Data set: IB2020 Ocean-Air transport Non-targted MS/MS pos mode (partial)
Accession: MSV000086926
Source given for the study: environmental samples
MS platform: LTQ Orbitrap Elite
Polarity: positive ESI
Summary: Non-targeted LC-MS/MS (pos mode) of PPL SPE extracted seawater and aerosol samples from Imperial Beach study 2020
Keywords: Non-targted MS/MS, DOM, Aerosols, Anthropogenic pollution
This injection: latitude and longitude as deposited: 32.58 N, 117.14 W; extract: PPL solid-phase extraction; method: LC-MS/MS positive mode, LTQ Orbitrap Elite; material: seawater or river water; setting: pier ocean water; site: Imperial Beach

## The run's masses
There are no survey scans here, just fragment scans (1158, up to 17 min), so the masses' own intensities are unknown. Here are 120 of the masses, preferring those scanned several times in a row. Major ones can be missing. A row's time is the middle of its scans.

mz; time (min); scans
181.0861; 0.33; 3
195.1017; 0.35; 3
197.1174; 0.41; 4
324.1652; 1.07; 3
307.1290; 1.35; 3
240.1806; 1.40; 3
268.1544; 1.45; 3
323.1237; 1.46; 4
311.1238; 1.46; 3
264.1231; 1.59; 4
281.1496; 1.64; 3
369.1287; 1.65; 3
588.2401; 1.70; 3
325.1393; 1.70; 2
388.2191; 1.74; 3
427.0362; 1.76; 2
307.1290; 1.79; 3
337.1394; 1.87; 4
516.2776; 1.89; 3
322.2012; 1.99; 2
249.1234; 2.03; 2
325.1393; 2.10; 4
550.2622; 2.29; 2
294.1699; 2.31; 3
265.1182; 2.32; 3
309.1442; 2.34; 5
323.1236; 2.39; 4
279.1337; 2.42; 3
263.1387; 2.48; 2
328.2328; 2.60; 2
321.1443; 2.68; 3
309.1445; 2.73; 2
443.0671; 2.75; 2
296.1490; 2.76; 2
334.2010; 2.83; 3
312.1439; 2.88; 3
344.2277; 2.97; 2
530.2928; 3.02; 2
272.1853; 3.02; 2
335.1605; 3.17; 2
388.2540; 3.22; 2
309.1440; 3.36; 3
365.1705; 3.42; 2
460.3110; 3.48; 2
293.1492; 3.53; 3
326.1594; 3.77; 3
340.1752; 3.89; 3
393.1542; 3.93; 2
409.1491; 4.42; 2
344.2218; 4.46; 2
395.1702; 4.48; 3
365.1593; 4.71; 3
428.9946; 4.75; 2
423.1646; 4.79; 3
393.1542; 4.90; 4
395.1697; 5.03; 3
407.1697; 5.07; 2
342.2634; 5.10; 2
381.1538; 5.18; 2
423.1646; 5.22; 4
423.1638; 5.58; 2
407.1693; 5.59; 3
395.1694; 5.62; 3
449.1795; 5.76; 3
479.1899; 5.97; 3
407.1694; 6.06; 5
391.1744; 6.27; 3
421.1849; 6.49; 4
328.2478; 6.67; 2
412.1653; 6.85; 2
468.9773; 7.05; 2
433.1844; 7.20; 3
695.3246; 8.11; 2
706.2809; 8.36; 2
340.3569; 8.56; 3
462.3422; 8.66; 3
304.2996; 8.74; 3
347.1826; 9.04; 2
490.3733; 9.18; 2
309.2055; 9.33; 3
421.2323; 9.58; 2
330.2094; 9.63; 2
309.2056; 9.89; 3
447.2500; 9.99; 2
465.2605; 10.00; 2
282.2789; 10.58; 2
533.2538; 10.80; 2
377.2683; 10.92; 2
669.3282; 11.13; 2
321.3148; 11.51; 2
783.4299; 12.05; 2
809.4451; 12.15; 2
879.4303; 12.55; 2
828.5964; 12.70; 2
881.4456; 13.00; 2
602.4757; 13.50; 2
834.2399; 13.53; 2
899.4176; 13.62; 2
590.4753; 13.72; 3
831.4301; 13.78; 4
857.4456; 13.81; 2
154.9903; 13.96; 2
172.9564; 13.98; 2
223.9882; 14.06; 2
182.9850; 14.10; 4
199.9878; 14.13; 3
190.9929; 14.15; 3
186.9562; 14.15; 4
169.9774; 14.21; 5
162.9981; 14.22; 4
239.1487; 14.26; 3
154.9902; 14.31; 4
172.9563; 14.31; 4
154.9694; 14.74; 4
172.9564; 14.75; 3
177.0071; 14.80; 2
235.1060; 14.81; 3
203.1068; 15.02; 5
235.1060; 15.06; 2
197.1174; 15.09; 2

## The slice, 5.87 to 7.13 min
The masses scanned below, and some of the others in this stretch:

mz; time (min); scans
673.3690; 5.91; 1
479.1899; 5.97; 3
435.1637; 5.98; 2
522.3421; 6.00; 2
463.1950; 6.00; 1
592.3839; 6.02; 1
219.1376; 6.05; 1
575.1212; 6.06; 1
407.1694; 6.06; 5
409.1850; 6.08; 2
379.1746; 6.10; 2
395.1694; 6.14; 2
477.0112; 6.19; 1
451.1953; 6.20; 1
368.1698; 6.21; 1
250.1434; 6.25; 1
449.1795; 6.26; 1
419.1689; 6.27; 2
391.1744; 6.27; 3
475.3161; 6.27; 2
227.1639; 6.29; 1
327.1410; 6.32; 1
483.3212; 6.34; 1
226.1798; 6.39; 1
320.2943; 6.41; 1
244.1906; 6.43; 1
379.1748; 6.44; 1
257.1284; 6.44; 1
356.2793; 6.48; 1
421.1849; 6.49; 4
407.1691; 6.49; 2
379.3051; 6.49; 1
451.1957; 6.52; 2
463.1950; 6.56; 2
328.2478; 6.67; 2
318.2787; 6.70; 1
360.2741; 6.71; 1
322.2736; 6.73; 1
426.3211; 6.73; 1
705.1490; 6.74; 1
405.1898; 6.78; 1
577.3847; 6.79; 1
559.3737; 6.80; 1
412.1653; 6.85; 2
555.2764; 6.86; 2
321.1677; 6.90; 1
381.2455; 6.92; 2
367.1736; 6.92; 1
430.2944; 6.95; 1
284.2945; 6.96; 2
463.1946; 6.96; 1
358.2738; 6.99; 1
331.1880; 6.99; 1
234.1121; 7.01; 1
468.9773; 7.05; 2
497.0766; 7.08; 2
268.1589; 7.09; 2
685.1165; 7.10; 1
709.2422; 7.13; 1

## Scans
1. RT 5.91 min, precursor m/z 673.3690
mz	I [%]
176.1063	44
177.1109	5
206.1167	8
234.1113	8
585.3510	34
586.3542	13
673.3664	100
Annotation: Formula candidates: C36H53N2O10+, score 0.28. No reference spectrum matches.

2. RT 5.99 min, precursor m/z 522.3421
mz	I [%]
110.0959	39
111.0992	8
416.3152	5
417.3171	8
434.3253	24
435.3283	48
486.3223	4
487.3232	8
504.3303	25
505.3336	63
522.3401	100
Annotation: Ion formula probably C29H48NO7+. Another ion of the same compound would help confirm this.

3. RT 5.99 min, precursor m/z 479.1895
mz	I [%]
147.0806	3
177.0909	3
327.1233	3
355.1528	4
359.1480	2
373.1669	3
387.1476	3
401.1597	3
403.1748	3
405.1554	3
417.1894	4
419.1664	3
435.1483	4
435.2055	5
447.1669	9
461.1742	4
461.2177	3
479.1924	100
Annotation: Mass differences fit C2H4O2 to 419.1664. Formula: undetermined. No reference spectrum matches.

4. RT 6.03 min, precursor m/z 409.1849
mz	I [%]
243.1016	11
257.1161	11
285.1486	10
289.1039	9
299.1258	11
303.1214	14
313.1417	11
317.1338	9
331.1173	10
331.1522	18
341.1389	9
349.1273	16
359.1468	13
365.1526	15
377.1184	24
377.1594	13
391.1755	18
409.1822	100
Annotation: Likely formula C21H28O8 ([M+H]+, ion C21H29O8+). Confidence 0.91.
Assigned peaks: 257.1161: C16H17O3+ (C5H12O5 lost); 299.1258: C18H19O4+; 303.1214: C17H19O5+ (C4H10O3 lost); 313.1417: C19H21O4+; 331.1173: C18H19O6+; 331.1522: C19H23O5+ (C2H6O3 lost); 349.1273: C18H21O7+ (C3H8O lost); 359.1468: C20H23O6+; 409.1822: precursor

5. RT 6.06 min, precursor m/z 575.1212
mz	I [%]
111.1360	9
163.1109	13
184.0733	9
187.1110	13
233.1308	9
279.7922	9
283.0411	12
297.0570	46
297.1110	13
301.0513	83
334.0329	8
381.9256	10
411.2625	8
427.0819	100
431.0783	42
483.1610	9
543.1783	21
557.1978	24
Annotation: Low-mass fragments fit 163.1109 C11H15O+. Formula candidates: C27H27O12S+, score 0.15. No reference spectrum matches.

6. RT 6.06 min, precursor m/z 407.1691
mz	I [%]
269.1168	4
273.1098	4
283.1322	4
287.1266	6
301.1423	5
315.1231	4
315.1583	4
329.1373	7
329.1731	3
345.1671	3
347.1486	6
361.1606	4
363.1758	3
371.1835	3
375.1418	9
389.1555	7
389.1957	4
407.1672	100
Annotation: Ion formula C21H27O8+; adduct and structure open. Confidence 0.97.
Candidates for C21H26O8 [M+H]+, with the chance of each: Ailantinol A, COC(=O)C(C)C1CC(=O)OC2CC3C(C)=CC(=O)C(O)C3(C)C3C(=O)OCC213 (0.18); none of these (0.82)
Assigned peaks: 269.1168: C17H17O3+ (C4H10O5 lost); 283.1322: C18H19O3+ (C3H8O5 lost); 287.1266: C17H19O4+ (C4H8O4 lost); 301.1423: C18H21O4+ (C3H6O4 lost); 315.1583: C19H23O4+ (C2H4O4 lost); 329.1373: C19H21O5+ (C2H6O3 lost); 329.1731: C20H25O4+ (CH2O4 lost); 345.1671: C20H25O5+ (CH2O3 lost); 347.1486: C19H23O6+ (C2H4O2 lost); 375.1418: C20H23O7+ (CH4O lost); 407.1672: precursor

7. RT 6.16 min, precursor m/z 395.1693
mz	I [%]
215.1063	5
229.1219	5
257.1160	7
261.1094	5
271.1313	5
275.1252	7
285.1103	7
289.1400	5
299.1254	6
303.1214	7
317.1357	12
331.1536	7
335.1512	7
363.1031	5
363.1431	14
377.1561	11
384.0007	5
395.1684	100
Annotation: Likely formula C20H26O8 ([M+H]+, ion C20H27O8+). Confidence 0.94.
Assigned peaks: 215.1063: C14H15O2+ (C6H12O6 lost); 229.1219: C15H17O2+ (C5H10O6 lost); 257.1160: C16H17O3+ (C4H10O5 lost); 271.1313: C17H19O3+ (C3H8O5 lost); 285.1103: C17H17O4+; 299.1254: C18H19O4+; 303.1214: C17H19O5+ (C3H8O3 lost); 331.1536: C19H23O5+ (CH2O2 + H2O lost); 363.1431: C19H23O7+ (CH4O lost); 395.1684: precursor

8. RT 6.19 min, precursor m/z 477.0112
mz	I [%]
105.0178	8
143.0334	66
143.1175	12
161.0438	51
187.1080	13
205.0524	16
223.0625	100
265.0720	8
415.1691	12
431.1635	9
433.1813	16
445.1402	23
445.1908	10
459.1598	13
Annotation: Low-mass fragments fit 161.0438 C6H9O5+, 143.1175 C7H15N2O+, 143.0334 C6H7O4+, 105.0178 C3H5O4+. Formula: undetermined. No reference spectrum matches.

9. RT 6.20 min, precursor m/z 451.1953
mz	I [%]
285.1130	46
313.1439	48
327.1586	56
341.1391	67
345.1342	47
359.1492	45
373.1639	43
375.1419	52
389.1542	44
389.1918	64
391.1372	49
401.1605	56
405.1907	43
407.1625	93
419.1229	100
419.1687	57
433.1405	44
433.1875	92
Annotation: Ion formula probably C23H31O9+.

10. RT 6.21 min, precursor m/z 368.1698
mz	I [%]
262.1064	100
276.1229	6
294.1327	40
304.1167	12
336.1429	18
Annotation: Ion formula C18H26NO7+; adduct and structure open. Confidence 1.00.
Assigned peaks: 262.1064: C14H16NO4+ (C4H10O3 lost); 294.1327: C15H20NO5+ (C3H6O2 lost); 304.1167: C16H18NO5+; 336.1429: C17H22NO6+ (CH4O lost)

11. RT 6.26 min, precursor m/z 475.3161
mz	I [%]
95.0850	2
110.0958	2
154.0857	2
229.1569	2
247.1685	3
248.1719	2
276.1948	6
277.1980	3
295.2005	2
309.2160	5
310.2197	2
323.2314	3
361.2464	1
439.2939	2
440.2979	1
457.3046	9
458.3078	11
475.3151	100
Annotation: Ion formula C27H43N2O5+; adduct and structure open. Confidence 0.95.
Assigned peaks: 95.0850: C7H11+; 110.0958: C7H12N+; 154.0857: C8H12NO2+; 229.1569: C16H21O+; 247.1685: C16H23O2+; 276.1948: C17H26NO2+ (C10H17NO3 lost); 295.2005: C16H27N2O3+ (C11H16O2 lost); 309.2160: C17H29N2O3+ (C10H14O2 lost); 323.2314: C18H31N2O3+ (C9H12O2 lost); 361.2464: C21H33N2O3+ (C6H10O2 lost); 439.2939: C27H39N2O3+ (2 H2O lost); 457.3046: C27H41N2O4+ (H2O lost); 475.3151: precursor

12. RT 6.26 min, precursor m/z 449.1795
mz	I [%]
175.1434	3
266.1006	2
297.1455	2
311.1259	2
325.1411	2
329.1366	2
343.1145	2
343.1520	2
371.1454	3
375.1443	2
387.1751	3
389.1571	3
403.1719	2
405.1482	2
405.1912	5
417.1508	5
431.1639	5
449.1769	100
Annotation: Ion formula probably C23H29O9+.

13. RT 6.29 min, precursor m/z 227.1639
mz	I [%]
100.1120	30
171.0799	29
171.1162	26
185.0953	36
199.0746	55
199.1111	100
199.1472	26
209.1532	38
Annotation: Ion formula probably C13H23O3+. A better scan would help confirm this.

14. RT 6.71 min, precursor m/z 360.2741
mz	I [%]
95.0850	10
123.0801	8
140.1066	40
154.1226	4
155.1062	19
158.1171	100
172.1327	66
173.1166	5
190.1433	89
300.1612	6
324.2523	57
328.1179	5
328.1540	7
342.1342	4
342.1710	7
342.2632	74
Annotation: Likely formula C19H37NO5 ([M+H]+, ion C19H38NO5+). Confidence 0.97.
Assigned peaks: 95.0850: C7H11+; 123.0801: C8H11O+; 140.1066: C8H14NO+; 154.1226: C9H16NO+; 155.1062: C9H15O2+; 158.1171: C8H16NO2+; 172.1327: C9H18NO2+ (C10H20O3 lost); 173.1166: C9H17O3+ (C10H21NO2 lost); 190.1433: C9H20NO3+ (C10H18O2 lost); 324.2523: C19H34NO3+ (2 H2O lost); 342.2632: C19H36NO4+ (H2O lost)

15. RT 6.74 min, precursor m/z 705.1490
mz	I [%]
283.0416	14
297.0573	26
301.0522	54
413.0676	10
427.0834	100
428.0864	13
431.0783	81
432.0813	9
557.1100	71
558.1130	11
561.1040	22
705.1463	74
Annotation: Ion formula probably C26H34NaO21+. Confidence 0.66.
Assigned peaks: 283.0416: C10H12NaO8+; 297.0573: C11H14NaO8+; 301.0522: C10H14NaO9+; 413.0676: C15H18NaO12+; 427.0834: C16H20NaO12+; 431.0783: C15H20NaO13+; 561.1040: C20H26NaO17+ (C6H8O4 lost); 705.1463: precursor

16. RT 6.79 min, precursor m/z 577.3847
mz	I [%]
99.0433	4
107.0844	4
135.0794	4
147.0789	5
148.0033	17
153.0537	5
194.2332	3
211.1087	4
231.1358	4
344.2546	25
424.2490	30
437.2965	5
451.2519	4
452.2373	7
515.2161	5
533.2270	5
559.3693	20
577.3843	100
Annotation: Ion formula probably C32H53N2O7+. A better scan would help confirm this.

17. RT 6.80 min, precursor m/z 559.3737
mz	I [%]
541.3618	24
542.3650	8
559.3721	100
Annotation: Ion formula probably C32H51N2O6+. Confidence 0.57.
Candidates for C32H50N2O6 [M+H]+, with the chance of each: CC1CC(C)CC(C)C(O)C(C#N)=CC=CCC(C2CCCC2C(=O)N2CCOCC2)OC(=O)CC(O)C(C)C1 (0.12); CC1(C)CC(C(CC(=O)O)NC(=O)CON=C2C=C3CCC4C(CCC5(C)C4CCC5(C)O)C3(C)CC2)CCO1 (0.04); none of these (0.84)
Assigned peaks: 541.3618: C32H49N2O5+ (H2O lost); 559.3721: precursor

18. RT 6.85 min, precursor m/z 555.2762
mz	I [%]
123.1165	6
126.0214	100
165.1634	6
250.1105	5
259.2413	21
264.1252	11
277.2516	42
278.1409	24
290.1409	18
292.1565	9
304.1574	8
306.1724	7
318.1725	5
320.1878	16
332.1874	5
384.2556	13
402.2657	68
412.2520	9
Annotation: Likely formula C24H46N2O8S2 ([M+H]+, ion C24H47N2O8S2+). Confidence 0.75.
Assigned peaks: 123.1165: C9H15+; 126.0214: C2H8NO3S+; 165.1634: C12H21+; 250.1105: C10H20NO4S+; 259.2413: C19H31+; 264.1252: C11H22NO4S+; 277.2516: C19H33O+; 278.1409: C12H24NO4S+; 290.1409: C13H24NO4S+; 292.1565: C13H26NO4S+; 304.1574: C14H26NO4S+; 306.1724: C14H28NO4S+; 318.1725: C15H28NO4S+; 320.1878: C15H30NO4S+; 332.1874: C16H30NO4S+; 384.2556: C21H38NO3S+ (C3H9NO5S lost); 402.2657: C21H40NO4S+ (C3H7NO4S lost); 412.2520: C19H42NO4S2+ (C5H5NO4 lost)

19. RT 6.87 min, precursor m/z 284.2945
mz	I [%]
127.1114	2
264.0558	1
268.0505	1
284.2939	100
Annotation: Ion formula C18H38NO+; adduct and structure open. Confidence 1.00.
Assigned peaks: 127.1114: C8H15O+ (C10H23N lost); 284.2939: precursor

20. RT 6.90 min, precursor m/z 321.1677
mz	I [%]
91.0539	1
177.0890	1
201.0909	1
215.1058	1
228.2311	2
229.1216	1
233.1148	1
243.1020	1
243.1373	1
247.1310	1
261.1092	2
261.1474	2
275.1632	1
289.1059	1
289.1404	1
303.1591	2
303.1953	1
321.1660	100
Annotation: Ion formula probably C16H26NaO5+. Confidence 0.72.
Assigned peaks: 91.0539: C7H7+; 201.0909: C13H13O2+; 215.1058: C14H15O2+; 229.1216: C15H17O2+; 243.1373: C16H19O2+; 247.1310: C15H19O3+; 261.1092: C13H18NaO4+ (C3H8O lost); 261.1474: C16H21O3+; 289.1404: C15H22NaO4+ (CH4O lost); 321.1660: precursor

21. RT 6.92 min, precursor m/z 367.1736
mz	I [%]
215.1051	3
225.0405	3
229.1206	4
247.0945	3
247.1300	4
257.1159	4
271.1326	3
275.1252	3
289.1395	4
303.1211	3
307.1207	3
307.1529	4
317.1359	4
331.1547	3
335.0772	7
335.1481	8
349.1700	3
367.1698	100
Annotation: Formula: undetermined. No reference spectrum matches.

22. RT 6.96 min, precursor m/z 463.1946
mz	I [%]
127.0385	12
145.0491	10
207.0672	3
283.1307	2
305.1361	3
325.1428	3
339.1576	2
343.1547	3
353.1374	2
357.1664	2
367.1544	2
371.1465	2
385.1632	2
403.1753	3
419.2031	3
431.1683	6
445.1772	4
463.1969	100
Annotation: Mass differences fit CO2 to 419.2031, C6H12O6 to 283.1307. Low-mass fragments fit 145.0491 C6H9O4+, 127.0385 C6H7O3+. Formula: undetermined. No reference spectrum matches.

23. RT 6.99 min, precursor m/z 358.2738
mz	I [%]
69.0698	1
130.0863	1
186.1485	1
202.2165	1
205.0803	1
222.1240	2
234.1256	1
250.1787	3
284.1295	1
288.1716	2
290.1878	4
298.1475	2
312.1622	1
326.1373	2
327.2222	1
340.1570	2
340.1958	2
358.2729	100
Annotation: Ion formula probably C23H36NO2+. A better scan would help confirm this.

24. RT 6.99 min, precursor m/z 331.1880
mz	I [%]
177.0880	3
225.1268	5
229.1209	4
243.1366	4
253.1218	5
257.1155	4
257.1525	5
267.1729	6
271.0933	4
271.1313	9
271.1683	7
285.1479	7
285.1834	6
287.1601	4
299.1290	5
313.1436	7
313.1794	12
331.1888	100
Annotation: Ion formula probably C20H27O4+. Confidence 0.79.
Assigned peaks: 225.1268: C16H17O+ (C4H10O3 lost); 229.1209: C15H17O2+ (C5H10O2 lost); 243.1366: C16H19O2+ (C4H8O2 lost); 253.1218: C17H17O2+; 257.1155: C16H17O3+ (C4H10O lost); 257.1525: C17H21O2+ (C3H6O2 lost); 267.1729: C19H23O+ (CH2O2 + H2O lost); 271.1313: C17H19O3+ (C3H8O lost); 271.1683: C18H23O2+ (C2H4O2 lost); 285.1479: C18H21O3+ (C2H6O lost); 285.1834: C19H25O2+ (CH2O2 lost); 313.1794: C20H25O3+ (H2O lost); 331.1888: precursor

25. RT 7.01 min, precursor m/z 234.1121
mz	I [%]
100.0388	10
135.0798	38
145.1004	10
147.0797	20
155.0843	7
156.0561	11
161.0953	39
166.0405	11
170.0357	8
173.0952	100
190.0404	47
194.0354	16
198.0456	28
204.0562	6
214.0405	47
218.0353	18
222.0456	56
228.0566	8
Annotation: Likely formula C13H15NO3 ([M+H]+, ion C13H16NO3+). Confidence 0.86.
Assigned peaks: 100.0388: C4H6NO2+ (C9H10O lost); 135.0798: C9H11O+ (C4H5NO2 lost); 145.1004: C11H13+ (C2H3NO3 lost); 147.0797: C10H11O+ (C3H5NO2 lost); 155.0843: C12H11+ (CH5NO3 lost); 156.0561: C11H8O+•; 161.0953: C11H13O+ (C2H3NO2 lost); 173.0952: C12H13O+ (CH3NO2 lost)

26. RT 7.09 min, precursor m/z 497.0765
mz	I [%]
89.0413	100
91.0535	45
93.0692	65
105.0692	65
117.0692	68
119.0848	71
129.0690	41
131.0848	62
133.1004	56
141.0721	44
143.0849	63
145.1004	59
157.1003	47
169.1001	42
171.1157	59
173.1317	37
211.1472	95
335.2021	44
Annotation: Low-mass fragments fit 173.1317 C13H17+, 171.1157 C13H15+, 169.1001 C13H13+, 157.1003 C12H13+, 145.1004 C11H13+, 143.0849 C11H11+, 133.1004 C10H13+, 131.0848 C10H11+, 129.0690 C10H9+, 119.0848 C9H11+, 117.0692 C9H9+, 105.0692 C8H9+, 93.0692 C7H9+, 91.0535 C7H7+. Formula: undetermined. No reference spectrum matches.

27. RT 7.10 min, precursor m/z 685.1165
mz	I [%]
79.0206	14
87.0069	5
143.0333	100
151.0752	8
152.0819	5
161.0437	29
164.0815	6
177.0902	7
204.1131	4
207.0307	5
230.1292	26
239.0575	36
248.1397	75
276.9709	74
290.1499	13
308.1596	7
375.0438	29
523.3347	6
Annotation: Low-mass fragments fit 161.0437 C6H9O5+, 151.0752 C9H11O2+, 143.0333 C6H7O4+. Formula: undetermined. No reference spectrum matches.

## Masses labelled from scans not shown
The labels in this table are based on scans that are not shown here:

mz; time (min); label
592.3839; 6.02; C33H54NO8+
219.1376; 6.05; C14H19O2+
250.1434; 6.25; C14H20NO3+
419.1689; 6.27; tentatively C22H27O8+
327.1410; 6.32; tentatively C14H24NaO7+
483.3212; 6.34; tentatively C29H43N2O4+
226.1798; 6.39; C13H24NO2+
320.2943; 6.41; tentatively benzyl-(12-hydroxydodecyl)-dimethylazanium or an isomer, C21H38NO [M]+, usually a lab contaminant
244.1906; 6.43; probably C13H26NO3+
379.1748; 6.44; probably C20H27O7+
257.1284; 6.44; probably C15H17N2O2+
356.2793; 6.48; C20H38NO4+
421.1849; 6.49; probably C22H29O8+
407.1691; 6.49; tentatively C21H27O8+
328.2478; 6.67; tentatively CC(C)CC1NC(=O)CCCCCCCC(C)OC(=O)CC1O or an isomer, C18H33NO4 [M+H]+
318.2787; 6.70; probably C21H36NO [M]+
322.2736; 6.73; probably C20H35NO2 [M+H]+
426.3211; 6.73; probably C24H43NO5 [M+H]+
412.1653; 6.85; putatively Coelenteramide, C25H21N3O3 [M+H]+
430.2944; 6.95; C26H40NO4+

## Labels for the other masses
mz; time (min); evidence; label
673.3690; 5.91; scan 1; no label
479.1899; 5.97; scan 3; no label
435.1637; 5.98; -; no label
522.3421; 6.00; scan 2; tentatively C29H48NO7+
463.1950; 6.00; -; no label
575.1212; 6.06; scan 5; no label
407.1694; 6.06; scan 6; C21H27O8+
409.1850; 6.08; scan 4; probably C21H28O8 [M+H]+
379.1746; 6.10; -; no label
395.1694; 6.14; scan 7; probably C20H26O8 [M+H]+
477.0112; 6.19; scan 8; no label
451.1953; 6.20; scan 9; tentatively C23H31O9+
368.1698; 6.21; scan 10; C18H26NO7+
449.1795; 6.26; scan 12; tentatively C23H29O9+
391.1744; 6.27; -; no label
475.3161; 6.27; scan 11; C27H43N2O5+
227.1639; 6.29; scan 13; tentatively C13H23O3+
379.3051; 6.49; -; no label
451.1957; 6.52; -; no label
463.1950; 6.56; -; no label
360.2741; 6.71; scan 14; probably C19H37NO5 [M+H]+
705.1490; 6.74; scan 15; tentatively C26H34NaO21+
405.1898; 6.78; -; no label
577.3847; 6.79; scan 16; tentatively C32H53N2O7+
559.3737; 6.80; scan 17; tentatively C32H51N2O6+
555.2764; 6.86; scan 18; probably C24H46N2O8S2 [M+H]+
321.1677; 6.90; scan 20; tentatively C16H26NaO5+
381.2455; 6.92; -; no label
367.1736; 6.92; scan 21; no label
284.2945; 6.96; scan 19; C18H38NO+
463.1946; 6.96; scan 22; no label
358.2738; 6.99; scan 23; tentatively C23H36NO2+
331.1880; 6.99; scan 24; tentatively C20H27O4+
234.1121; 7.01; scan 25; probably C13H15NO3 [M+H]+
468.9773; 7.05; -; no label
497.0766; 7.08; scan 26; no label
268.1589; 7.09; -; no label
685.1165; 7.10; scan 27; no label
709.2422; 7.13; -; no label